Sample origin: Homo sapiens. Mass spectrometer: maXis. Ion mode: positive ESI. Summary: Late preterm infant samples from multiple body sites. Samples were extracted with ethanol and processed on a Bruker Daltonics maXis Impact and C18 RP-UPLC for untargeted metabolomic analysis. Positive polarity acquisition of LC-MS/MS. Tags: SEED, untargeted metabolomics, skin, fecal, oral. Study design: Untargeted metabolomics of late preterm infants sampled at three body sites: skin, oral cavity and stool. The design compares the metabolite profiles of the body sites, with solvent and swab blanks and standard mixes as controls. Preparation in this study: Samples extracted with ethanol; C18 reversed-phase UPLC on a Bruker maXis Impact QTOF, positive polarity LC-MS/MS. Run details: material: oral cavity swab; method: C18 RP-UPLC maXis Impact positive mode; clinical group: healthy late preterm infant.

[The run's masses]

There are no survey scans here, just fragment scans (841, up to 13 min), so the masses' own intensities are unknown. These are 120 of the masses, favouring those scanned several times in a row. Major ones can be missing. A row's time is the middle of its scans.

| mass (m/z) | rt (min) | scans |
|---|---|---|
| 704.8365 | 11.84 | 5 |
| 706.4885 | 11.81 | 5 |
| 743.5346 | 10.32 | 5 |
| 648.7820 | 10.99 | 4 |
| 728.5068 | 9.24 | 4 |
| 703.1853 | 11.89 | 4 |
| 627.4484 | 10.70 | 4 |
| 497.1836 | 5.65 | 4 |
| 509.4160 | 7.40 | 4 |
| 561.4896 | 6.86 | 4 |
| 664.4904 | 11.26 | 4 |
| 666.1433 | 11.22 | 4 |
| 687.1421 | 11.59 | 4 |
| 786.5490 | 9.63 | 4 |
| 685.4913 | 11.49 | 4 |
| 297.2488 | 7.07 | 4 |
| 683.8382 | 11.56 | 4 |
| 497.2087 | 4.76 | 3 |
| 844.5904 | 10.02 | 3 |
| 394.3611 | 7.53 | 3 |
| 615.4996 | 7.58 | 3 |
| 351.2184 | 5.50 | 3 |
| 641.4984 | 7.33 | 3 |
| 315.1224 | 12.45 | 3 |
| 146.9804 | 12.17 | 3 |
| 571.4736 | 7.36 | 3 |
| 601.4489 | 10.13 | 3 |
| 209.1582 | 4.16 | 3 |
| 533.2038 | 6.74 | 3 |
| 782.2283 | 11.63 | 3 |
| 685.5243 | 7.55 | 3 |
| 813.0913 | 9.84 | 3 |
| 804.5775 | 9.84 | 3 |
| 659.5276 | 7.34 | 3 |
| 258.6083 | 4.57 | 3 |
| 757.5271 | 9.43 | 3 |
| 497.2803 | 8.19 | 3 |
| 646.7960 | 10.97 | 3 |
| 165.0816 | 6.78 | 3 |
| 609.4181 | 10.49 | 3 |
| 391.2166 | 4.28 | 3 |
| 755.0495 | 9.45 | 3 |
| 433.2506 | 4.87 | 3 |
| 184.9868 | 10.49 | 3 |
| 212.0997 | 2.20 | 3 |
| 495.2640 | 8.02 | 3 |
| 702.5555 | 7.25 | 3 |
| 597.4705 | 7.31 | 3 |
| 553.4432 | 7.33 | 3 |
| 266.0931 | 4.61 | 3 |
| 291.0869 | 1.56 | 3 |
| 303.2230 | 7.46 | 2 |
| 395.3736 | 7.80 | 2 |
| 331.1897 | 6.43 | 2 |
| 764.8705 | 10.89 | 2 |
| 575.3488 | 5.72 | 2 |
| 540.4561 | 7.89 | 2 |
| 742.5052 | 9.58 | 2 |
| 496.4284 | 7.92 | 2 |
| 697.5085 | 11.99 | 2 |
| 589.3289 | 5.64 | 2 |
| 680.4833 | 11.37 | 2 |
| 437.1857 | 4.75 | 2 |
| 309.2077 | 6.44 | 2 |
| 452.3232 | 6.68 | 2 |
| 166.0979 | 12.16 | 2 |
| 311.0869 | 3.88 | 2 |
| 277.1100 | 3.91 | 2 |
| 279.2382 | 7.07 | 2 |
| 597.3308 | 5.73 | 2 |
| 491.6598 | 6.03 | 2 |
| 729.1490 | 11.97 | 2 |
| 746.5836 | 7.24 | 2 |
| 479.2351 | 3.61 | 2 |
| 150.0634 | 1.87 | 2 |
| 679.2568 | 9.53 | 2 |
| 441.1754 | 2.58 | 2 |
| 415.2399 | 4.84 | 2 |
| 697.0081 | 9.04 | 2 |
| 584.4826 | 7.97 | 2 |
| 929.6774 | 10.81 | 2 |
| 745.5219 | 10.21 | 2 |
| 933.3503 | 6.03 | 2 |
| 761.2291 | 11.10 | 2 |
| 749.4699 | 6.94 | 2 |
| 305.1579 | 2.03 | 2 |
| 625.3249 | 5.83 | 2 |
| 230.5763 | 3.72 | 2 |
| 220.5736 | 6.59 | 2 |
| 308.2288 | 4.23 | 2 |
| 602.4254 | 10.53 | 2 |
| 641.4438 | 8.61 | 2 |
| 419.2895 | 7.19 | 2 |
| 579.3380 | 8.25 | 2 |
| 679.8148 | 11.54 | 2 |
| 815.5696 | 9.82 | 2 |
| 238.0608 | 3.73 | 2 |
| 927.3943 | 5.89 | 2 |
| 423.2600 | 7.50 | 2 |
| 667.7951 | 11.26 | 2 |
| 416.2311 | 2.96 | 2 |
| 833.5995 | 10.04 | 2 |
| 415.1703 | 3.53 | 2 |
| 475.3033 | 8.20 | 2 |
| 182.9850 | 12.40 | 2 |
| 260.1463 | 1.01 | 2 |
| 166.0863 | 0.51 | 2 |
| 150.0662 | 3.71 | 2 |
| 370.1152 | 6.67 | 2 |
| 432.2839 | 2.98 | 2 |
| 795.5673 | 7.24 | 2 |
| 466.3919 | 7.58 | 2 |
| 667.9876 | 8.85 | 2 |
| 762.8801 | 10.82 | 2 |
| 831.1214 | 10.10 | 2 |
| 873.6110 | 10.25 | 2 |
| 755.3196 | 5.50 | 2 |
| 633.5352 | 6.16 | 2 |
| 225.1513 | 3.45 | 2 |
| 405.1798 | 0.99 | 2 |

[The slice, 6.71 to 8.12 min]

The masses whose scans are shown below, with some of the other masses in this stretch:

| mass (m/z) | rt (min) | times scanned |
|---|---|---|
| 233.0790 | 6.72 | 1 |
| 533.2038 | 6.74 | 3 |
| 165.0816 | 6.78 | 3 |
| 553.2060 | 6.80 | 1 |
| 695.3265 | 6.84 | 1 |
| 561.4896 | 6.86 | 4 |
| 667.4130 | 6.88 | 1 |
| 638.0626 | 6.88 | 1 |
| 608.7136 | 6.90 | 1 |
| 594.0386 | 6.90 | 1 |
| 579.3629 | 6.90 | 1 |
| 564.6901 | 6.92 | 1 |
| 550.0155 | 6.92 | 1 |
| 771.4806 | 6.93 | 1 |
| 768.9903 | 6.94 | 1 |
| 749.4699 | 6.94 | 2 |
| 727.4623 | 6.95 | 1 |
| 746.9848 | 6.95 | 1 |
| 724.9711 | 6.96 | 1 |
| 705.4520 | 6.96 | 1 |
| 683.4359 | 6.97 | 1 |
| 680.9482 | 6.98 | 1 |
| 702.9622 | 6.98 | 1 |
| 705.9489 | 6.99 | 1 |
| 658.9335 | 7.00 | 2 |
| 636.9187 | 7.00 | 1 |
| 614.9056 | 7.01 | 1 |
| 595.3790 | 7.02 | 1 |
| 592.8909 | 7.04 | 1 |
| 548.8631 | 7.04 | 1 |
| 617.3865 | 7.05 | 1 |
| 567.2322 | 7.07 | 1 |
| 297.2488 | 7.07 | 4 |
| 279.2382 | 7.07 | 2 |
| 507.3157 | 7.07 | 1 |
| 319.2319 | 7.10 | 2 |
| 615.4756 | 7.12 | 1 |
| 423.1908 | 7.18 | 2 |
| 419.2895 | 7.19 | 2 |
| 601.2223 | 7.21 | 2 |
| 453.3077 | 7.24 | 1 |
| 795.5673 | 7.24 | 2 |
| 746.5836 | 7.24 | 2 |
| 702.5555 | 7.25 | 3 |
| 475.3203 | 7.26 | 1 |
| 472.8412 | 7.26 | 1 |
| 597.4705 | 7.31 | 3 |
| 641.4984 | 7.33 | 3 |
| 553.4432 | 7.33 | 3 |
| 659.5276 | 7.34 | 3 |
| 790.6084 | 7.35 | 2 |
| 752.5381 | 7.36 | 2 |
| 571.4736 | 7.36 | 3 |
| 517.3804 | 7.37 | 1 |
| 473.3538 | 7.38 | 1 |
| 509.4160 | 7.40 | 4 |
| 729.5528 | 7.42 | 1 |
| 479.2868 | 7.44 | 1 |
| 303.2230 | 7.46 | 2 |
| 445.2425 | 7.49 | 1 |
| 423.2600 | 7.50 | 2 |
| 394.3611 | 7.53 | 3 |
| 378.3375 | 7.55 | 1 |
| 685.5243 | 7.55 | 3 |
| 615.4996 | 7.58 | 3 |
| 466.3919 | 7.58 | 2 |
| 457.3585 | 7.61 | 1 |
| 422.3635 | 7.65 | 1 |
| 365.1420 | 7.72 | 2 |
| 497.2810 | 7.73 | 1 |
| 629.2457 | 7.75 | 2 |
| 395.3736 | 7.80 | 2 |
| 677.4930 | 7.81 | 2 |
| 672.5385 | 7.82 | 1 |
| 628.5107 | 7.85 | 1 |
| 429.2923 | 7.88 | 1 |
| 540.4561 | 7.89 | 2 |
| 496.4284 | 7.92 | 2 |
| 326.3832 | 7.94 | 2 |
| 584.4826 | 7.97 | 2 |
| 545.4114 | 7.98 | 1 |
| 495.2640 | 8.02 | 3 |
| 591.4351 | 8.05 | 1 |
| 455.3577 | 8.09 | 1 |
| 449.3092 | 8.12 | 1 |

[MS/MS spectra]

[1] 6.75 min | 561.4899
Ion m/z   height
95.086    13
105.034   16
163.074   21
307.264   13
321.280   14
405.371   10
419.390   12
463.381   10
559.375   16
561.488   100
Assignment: Best ion formula, uncertain: C36H65O4+. Estimated probability 0.55.
Peak assignments: 95.086 C7H11+ | 105.034 C7H5O+ | 163.074 C10H11O2+ | 307.264 C20H35O2+ | 321.280 C21H37O2+ | 405.371 C27H49O2+ | 419.390 C28H51O2+ | 463.381 C29H51O4+ loss of C7H14 | 561.488 C36H65O4+ (precursor)

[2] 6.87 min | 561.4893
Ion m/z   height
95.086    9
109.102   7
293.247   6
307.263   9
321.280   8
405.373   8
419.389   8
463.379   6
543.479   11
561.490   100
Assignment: Composition C36H65O4+; not identified further. Estimated probability 1.00.
Peak assignments: 95.086 C7H11+ | 109.102 C8H13+ | 293.247 C19H33O2+ | 307.263 C20H35O2+ | 321.280 C21H37O2+ | 405.373 C27H49O2+ | 419.389 C28H51O2+ | 463.379 C29H51O4+ loss of C7H14 | 543.479 C36H63O3+ loss of H2O | 561.490 C36H65O4+ (precursor)

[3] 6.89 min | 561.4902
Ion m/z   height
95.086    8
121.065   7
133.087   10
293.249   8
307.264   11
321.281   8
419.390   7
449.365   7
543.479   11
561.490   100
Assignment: Composition C36H65O4+; not identified further. Estimated probability 1.00. Likely class: Fatty Acyls.
Peak assignments: 95.086 C7H11+ | 121.065 C8H9O+ | 293.249 C19H33O2+ | 307.264 C20H35O2+ | 321.281 C21H37O2+ | 419.390 C28H51O2+ | 449.365 C28H49O4+ | 543.479 C36H63O3+ loss of H2O | 561.490 C36H65O4+ (precursor)

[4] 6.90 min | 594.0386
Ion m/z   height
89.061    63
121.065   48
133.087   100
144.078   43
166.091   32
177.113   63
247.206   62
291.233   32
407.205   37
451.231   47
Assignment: By mass alone: 89.061 C4H9O2+.

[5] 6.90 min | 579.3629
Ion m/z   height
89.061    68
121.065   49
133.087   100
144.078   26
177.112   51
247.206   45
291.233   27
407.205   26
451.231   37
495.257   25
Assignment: By mass alone: 89.061 C4H9O2+.

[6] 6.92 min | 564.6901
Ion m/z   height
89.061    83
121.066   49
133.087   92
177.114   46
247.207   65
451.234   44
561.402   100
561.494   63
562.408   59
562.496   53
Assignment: By mass alone: 89.061 C4H9O2+.

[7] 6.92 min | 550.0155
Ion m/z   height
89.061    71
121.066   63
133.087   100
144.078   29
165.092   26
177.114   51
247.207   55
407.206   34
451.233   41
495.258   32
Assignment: By mass alone: 89.061 C4H9O2+.

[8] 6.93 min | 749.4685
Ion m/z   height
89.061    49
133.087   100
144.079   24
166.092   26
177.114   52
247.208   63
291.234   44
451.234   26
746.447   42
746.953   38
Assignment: By mass alone: 89.061 C4H9O2+.

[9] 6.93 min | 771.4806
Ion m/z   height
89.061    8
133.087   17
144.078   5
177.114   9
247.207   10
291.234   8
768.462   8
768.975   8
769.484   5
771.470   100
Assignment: By mass alone: 89.061 C4H9O2+.

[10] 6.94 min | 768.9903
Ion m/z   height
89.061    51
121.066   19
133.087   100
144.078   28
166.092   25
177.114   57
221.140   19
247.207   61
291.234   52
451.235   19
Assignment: By mass alone: 89.061 C4H9O2+.

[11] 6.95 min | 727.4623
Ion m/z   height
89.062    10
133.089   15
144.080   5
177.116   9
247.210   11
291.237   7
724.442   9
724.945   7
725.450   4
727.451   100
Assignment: Best ion formula, uncertain: C37H68NaO12+. Another ion of the same compound would help confirm this.

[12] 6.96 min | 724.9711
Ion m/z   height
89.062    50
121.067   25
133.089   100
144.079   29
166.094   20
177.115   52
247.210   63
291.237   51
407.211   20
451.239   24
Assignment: Unassigned.

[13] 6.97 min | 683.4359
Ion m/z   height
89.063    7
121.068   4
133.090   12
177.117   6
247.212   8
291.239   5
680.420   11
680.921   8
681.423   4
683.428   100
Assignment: Best ion formula, uncertain: C35H64NaO11+. This scan alone may not settle the call.

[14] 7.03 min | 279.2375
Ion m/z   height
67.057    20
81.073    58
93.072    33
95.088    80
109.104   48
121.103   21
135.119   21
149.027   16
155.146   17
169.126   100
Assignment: By mass alone: 135.119 C10H15+.

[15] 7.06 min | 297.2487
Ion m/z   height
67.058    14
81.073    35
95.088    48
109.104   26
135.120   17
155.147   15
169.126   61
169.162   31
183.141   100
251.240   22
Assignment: Mass differences fit CH2O2 to 251.240.

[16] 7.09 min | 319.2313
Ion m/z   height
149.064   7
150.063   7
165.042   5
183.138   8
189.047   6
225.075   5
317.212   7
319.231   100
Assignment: Best ion formula, uncertain: C20H31O3+. This scan alone may not settle the call.

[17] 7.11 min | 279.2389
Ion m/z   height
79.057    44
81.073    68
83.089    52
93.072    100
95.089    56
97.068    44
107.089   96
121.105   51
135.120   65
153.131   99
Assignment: Unassigned.

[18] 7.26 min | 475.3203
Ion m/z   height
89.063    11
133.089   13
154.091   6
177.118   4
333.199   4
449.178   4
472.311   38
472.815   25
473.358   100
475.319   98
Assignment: Best ion formula, uncertain: C27H43N2O5+. This spectrum alone may not be enough to confirm it. Much of the strong signal is not assigned to this ion.

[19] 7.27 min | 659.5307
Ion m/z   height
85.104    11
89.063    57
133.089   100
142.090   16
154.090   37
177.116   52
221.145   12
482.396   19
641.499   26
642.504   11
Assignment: Best ion formula, uncertain: C39H72NaO6+. This spectrum alone may not be enough to confirm it. Much of the strong signal is not assigned to this ion.

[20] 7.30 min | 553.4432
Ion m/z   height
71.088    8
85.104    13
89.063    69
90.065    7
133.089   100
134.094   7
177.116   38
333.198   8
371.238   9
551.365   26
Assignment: Best ion formula, uncertain: C28H61N2O8+. Another ion of the same compound would help confirm this. Estimated probability 0.88.
Peak assignments: 71.088 C5H11+ | 371.238 C15H35N2O8+

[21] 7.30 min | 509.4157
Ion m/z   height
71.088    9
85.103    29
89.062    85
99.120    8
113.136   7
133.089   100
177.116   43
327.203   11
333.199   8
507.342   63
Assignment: By mass alone: 89.062 C4H9O2+, 85.103 C6H13+.

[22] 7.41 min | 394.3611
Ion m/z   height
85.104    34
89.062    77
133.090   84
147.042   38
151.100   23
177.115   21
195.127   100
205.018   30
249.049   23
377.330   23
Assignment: No confident match or formula.

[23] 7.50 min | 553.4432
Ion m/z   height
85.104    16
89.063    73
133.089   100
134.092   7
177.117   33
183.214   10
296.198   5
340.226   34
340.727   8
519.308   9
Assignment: Best ion formula, uncertain: C28H61N2O8+. Another ion of the same compound would help confirm this. Much of the strong signal is not assigned to this ion.

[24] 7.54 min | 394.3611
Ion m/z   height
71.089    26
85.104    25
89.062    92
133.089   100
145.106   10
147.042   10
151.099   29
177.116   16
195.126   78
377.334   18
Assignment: Mass differences fit NH3 to 377.334.

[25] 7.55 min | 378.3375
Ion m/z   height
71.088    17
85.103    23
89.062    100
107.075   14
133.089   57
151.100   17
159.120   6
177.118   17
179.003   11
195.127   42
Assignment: By mass alone: 85.103 C6H13+.

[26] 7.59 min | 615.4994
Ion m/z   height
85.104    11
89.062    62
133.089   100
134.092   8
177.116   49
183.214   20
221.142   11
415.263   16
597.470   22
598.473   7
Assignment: Best ion formula, uncertain: C37H68NaO5+. This spectrum alone may not be enough to confirm it. Much of the strong signal is not assigned to this ion.

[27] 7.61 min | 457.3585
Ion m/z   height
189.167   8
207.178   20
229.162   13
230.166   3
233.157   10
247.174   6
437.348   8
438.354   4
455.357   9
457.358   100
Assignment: Mass differences fit HF to 437.348.

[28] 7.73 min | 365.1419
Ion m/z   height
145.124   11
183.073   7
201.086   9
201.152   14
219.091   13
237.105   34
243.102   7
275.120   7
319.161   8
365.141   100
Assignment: Best ion formula, uncertain: C20H22NaO5+. This scan alone may not settle the call.

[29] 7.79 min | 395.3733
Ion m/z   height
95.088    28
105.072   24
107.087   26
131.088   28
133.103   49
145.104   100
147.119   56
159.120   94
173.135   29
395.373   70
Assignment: Best ion formula, uncertain: C29H47+. This scan alone may not settle the call. Much of the strong signal is not assigned to this ion.

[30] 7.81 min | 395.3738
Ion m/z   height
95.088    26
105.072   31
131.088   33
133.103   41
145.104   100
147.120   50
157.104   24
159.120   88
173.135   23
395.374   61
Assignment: By mass alone: 95.088 C7H11+.

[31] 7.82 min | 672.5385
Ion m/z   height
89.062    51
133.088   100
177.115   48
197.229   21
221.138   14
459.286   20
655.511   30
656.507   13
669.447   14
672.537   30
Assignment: Best ion formula, uncertain: C38H74NO8+. This spectrum alone may not be enough to confirm it. Estimated probability 0.59.
Peak assignments: 197.229 C14H29+ | 655.511 C38H71O8+ loss of NH3 | 656.507 C37H70NO8+ loss of CH4 | 672.537 C38H74NO8+ (precursor)

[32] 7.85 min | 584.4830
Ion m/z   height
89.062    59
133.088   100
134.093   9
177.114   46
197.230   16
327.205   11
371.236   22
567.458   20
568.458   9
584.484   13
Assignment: Best ion formula, uncertain: C30H66NO9+. This scan alone may not settle the call. Estimated probability 0.78.
Peak assignments: 89.062 C4H9O2+ | 133.088 C6H13O3+ | 177.114 C8H17O4+ | 327.205 C14H31O8+
Possible structures for C30H62O9 [M+NH4]+ (probability): CCCCCCCCCCCCCCOCCOCCOCCOCCOCCOCCOCCOCCO 42% | something else 58%

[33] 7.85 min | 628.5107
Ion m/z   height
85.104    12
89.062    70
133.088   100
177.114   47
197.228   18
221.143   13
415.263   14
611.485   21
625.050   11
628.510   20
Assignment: Best ion formula, uncertain: C32H70NO10+. This scan alone may not settle the call. Estimated probability 0.66.
Peak assignments: 133.088 C6H13O3+ | 177.114 C8H17O4+ | 197.228 C14H29+
Possible structures for C32H66O10 [M+NH4]+ (probability): CCCCCCCCCCCCCCOCCOCCOCCOCCOCCOCCOCCOCCOCCO 30% | CCCCCCCCOCCOCCOCCOCCOCCOCCOCCOCCOCCOCCCCCC 4% | CCCCCCCOCCOCCOCCOCCOCCOCCOCCOCCOCCOCCCCCCC 3% | something else 63%

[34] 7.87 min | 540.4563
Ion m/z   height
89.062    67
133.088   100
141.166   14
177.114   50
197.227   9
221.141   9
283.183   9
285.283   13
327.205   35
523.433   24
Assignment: Best ion formula, uncertain: C28H62NO8+. This scan alone may not settle the call. Estimated probability 0.67.
Peak assignments: 141.166 C10H21+ | 197.227 C14H29+ | 285.283 C18H37O2+ | 327.205 C14H31O8+
Possible structures for C28H58O8 [M+NH4]+ (probability): CCCCCCCCCCCCCCOCCOCCOCCOCCOCCOCCOCCO 35% | something else 65%

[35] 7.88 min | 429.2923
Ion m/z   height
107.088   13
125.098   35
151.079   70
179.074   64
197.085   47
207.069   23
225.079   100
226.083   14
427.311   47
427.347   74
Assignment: Best ion formula, uncertain: C23H41O7+. This scan alone may not settle the call. Much of the strong signal is not assigned to this ion.

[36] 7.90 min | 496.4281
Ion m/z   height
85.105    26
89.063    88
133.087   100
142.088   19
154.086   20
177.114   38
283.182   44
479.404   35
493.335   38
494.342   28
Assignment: Best ion formula, uncertain: C26H58NO7+. This scan alone may not settle the call.

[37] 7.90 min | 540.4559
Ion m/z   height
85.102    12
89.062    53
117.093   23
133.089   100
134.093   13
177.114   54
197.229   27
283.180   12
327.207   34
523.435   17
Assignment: Best ion formula, uncertain: C28H62NO8+. This scan alone may not settle the call. Estimated probability 0.72.
Peak assignments: 85.102 C6H13+ | 197.229 C14H29+

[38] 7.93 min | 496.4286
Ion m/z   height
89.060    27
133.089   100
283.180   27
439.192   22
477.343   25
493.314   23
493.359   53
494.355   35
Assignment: Best ion formula, uncertain: C26H58NO7+. This scan alone may not settle the call.

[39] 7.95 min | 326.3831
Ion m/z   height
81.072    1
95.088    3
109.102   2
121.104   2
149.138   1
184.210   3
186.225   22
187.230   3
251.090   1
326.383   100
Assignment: Best ion formula, uncertain: C22H48N+. This scan alone may not settle the call.

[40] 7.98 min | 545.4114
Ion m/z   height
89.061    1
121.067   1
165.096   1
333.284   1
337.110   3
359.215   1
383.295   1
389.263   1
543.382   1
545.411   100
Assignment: Best ion formula, uncertain: C28H58NaO8+. Another ion of the same compound would help confirm this.

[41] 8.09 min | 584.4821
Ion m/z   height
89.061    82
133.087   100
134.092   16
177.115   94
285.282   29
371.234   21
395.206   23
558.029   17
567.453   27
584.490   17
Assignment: Best ion formula, uncertain: C30H66NO9+. This scan alone may not settle the call. Estimated probability 0.63.
Peak assignments: 89.061 C4H9O2+ | 133.087 C6H13O3+ | 285.282 C18H37O2+ | 567.453 C30H63O9+ loss of NH3

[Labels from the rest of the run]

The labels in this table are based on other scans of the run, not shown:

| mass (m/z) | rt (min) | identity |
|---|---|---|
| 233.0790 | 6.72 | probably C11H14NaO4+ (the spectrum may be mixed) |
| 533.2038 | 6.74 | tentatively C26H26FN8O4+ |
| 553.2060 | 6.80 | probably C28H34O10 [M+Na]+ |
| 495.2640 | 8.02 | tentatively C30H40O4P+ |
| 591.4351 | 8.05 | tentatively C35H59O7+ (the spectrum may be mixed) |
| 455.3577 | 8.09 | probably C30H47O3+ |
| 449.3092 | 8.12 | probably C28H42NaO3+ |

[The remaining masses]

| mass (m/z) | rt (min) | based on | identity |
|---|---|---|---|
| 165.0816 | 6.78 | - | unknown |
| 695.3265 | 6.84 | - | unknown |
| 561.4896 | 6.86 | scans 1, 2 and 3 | tentatively C36H65O4+ |
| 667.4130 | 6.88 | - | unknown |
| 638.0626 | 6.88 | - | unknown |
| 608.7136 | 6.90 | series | probably a PEG-type polymer or detergent, one of a series with steps of C2H4O |
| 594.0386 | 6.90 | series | probably a PEG-type polymer or detergent, one of a series with steps of C2H4O |
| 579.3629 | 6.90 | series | probably a PEG-type polymer or detergent, one of a series with steps of C2H4O |
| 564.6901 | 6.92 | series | probably a PEG-type polymer or detergent, one of a series with steps of C2H4O |
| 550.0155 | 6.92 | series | probably a PEG-type polymer or detergent, one of a series with steps of C2H4O |
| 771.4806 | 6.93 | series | probably a PEG-type polymer or detergent, one of a series with steps of C2H4O |
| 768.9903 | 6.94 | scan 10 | unknown |
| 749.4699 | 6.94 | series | probably a PEG-type polymer or detergent, one of a series with steps of C2H4O |
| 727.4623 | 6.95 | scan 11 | tentatively C37H68NaO12+, in a PEG-type series, so probably a contaminant |
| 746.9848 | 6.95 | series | probably a PEG-type polymer or detergent, one of a series with steps of C2H4O |
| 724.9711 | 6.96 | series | probably a PEG-type polymer or detergent, one of a series with steps of C2H4O |
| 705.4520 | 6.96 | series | probably a PEG-type polymer or detergent, one of a series with steps of C2H4O |
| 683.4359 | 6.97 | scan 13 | tentatively C35H64NaO11+, in a PEG-type series, so probably a contaminant |
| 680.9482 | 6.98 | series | probably a PEG-type polymer or detergent, one of a series with steps of C2H4O |
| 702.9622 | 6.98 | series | probably a PEG-type polymer or detergent, one of a series with steps of C2H4O |
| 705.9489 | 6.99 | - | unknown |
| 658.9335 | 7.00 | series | probably a PEG-type polymer or detergent, one of a series with steps of C2H4O |
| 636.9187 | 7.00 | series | probably a PEG-type polymer or detergent, one of a series with steps of C2H4O |
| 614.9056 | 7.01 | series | probably a PEG-type polymer or detergent, one of a series with steps of C2H4O |
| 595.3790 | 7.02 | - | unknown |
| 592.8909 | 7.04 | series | probably a PEG-type polymer or detergent, one of a series with steps of C2H4O |
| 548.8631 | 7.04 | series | probably a PEG-type polymer or detergent, one of a series with steps of C2H4O |
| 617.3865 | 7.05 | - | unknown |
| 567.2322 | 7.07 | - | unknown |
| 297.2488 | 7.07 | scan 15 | unknown |
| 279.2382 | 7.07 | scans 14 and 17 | unknown |
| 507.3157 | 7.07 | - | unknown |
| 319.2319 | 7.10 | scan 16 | tentatively C20H31O3+ |
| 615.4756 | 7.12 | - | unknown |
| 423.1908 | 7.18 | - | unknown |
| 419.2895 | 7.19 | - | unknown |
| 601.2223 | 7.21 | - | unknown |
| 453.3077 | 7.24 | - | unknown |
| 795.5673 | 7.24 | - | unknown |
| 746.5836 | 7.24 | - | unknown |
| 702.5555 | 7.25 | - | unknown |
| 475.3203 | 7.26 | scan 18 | tentatively C27H43N2O5+ (the spectrum may be mixed) |
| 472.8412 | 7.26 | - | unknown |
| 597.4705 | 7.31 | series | probably a PEG-type polymer or detergent, one of a series with steps of C2H4O |
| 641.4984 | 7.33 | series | probably a PEG-type polymer or detergent, one of a series with steps of C2H4O |
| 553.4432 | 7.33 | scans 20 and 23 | tentatively C28H61N2O8+ |
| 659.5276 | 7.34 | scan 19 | tentatively C39H72NaO6+ (the spectrum may be mixed) |
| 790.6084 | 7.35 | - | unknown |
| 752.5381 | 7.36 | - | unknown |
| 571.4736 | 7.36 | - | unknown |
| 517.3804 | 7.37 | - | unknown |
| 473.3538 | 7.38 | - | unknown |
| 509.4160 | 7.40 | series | probably a PEG-type polymer or detergent, one of a series with steps of C2H4O |
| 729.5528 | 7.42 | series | probably a PEG-type polymer or detergent, one of a series with steps of C2H4O |
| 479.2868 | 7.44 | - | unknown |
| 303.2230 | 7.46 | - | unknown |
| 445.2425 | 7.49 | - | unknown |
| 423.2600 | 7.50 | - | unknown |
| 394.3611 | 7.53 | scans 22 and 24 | unknown |
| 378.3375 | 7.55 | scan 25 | unknown |
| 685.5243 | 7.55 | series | probably a PEG-type polymer or detergent, one of a series with steps of C2H4O |
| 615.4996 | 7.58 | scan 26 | tentatively C37H68NaO5+ (the spectrum may be mixed) |
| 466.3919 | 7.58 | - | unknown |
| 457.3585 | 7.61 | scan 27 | unknown |
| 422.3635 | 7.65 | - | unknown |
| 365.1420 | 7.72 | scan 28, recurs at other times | tentatively C20H22NaO5+ (perhaps background, or a peak's tail) |
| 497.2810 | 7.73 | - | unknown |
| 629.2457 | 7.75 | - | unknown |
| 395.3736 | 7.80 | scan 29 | tentatively C29H47+ (the spectrum may be mixed) |
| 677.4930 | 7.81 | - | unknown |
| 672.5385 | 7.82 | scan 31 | tentatively C38H74NO8+, in a PEG-type series, so probably a contaminant |
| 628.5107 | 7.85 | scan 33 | tentatively C32H70NO10+, in a PEG-type series, so probably a contaminant |
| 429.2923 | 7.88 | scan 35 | tentatively C23H41O7+ (the spectrum may be mixed) |
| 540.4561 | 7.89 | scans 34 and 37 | tentatively C28H62NO8+, in a PEG-type series, so probably a contaminant |
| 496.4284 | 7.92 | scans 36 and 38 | tentatively C26H58NO7+, in a PEG-type series, so probably a contaminant |
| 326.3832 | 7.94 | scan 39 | tentatively C22H48N+ |
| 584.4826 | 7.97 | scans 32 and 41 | tentatively C30H66NO9+, in a PEG-type series, so probably a contaminant |
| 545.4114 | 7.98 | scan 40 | tentatively C28H58NaO8+ |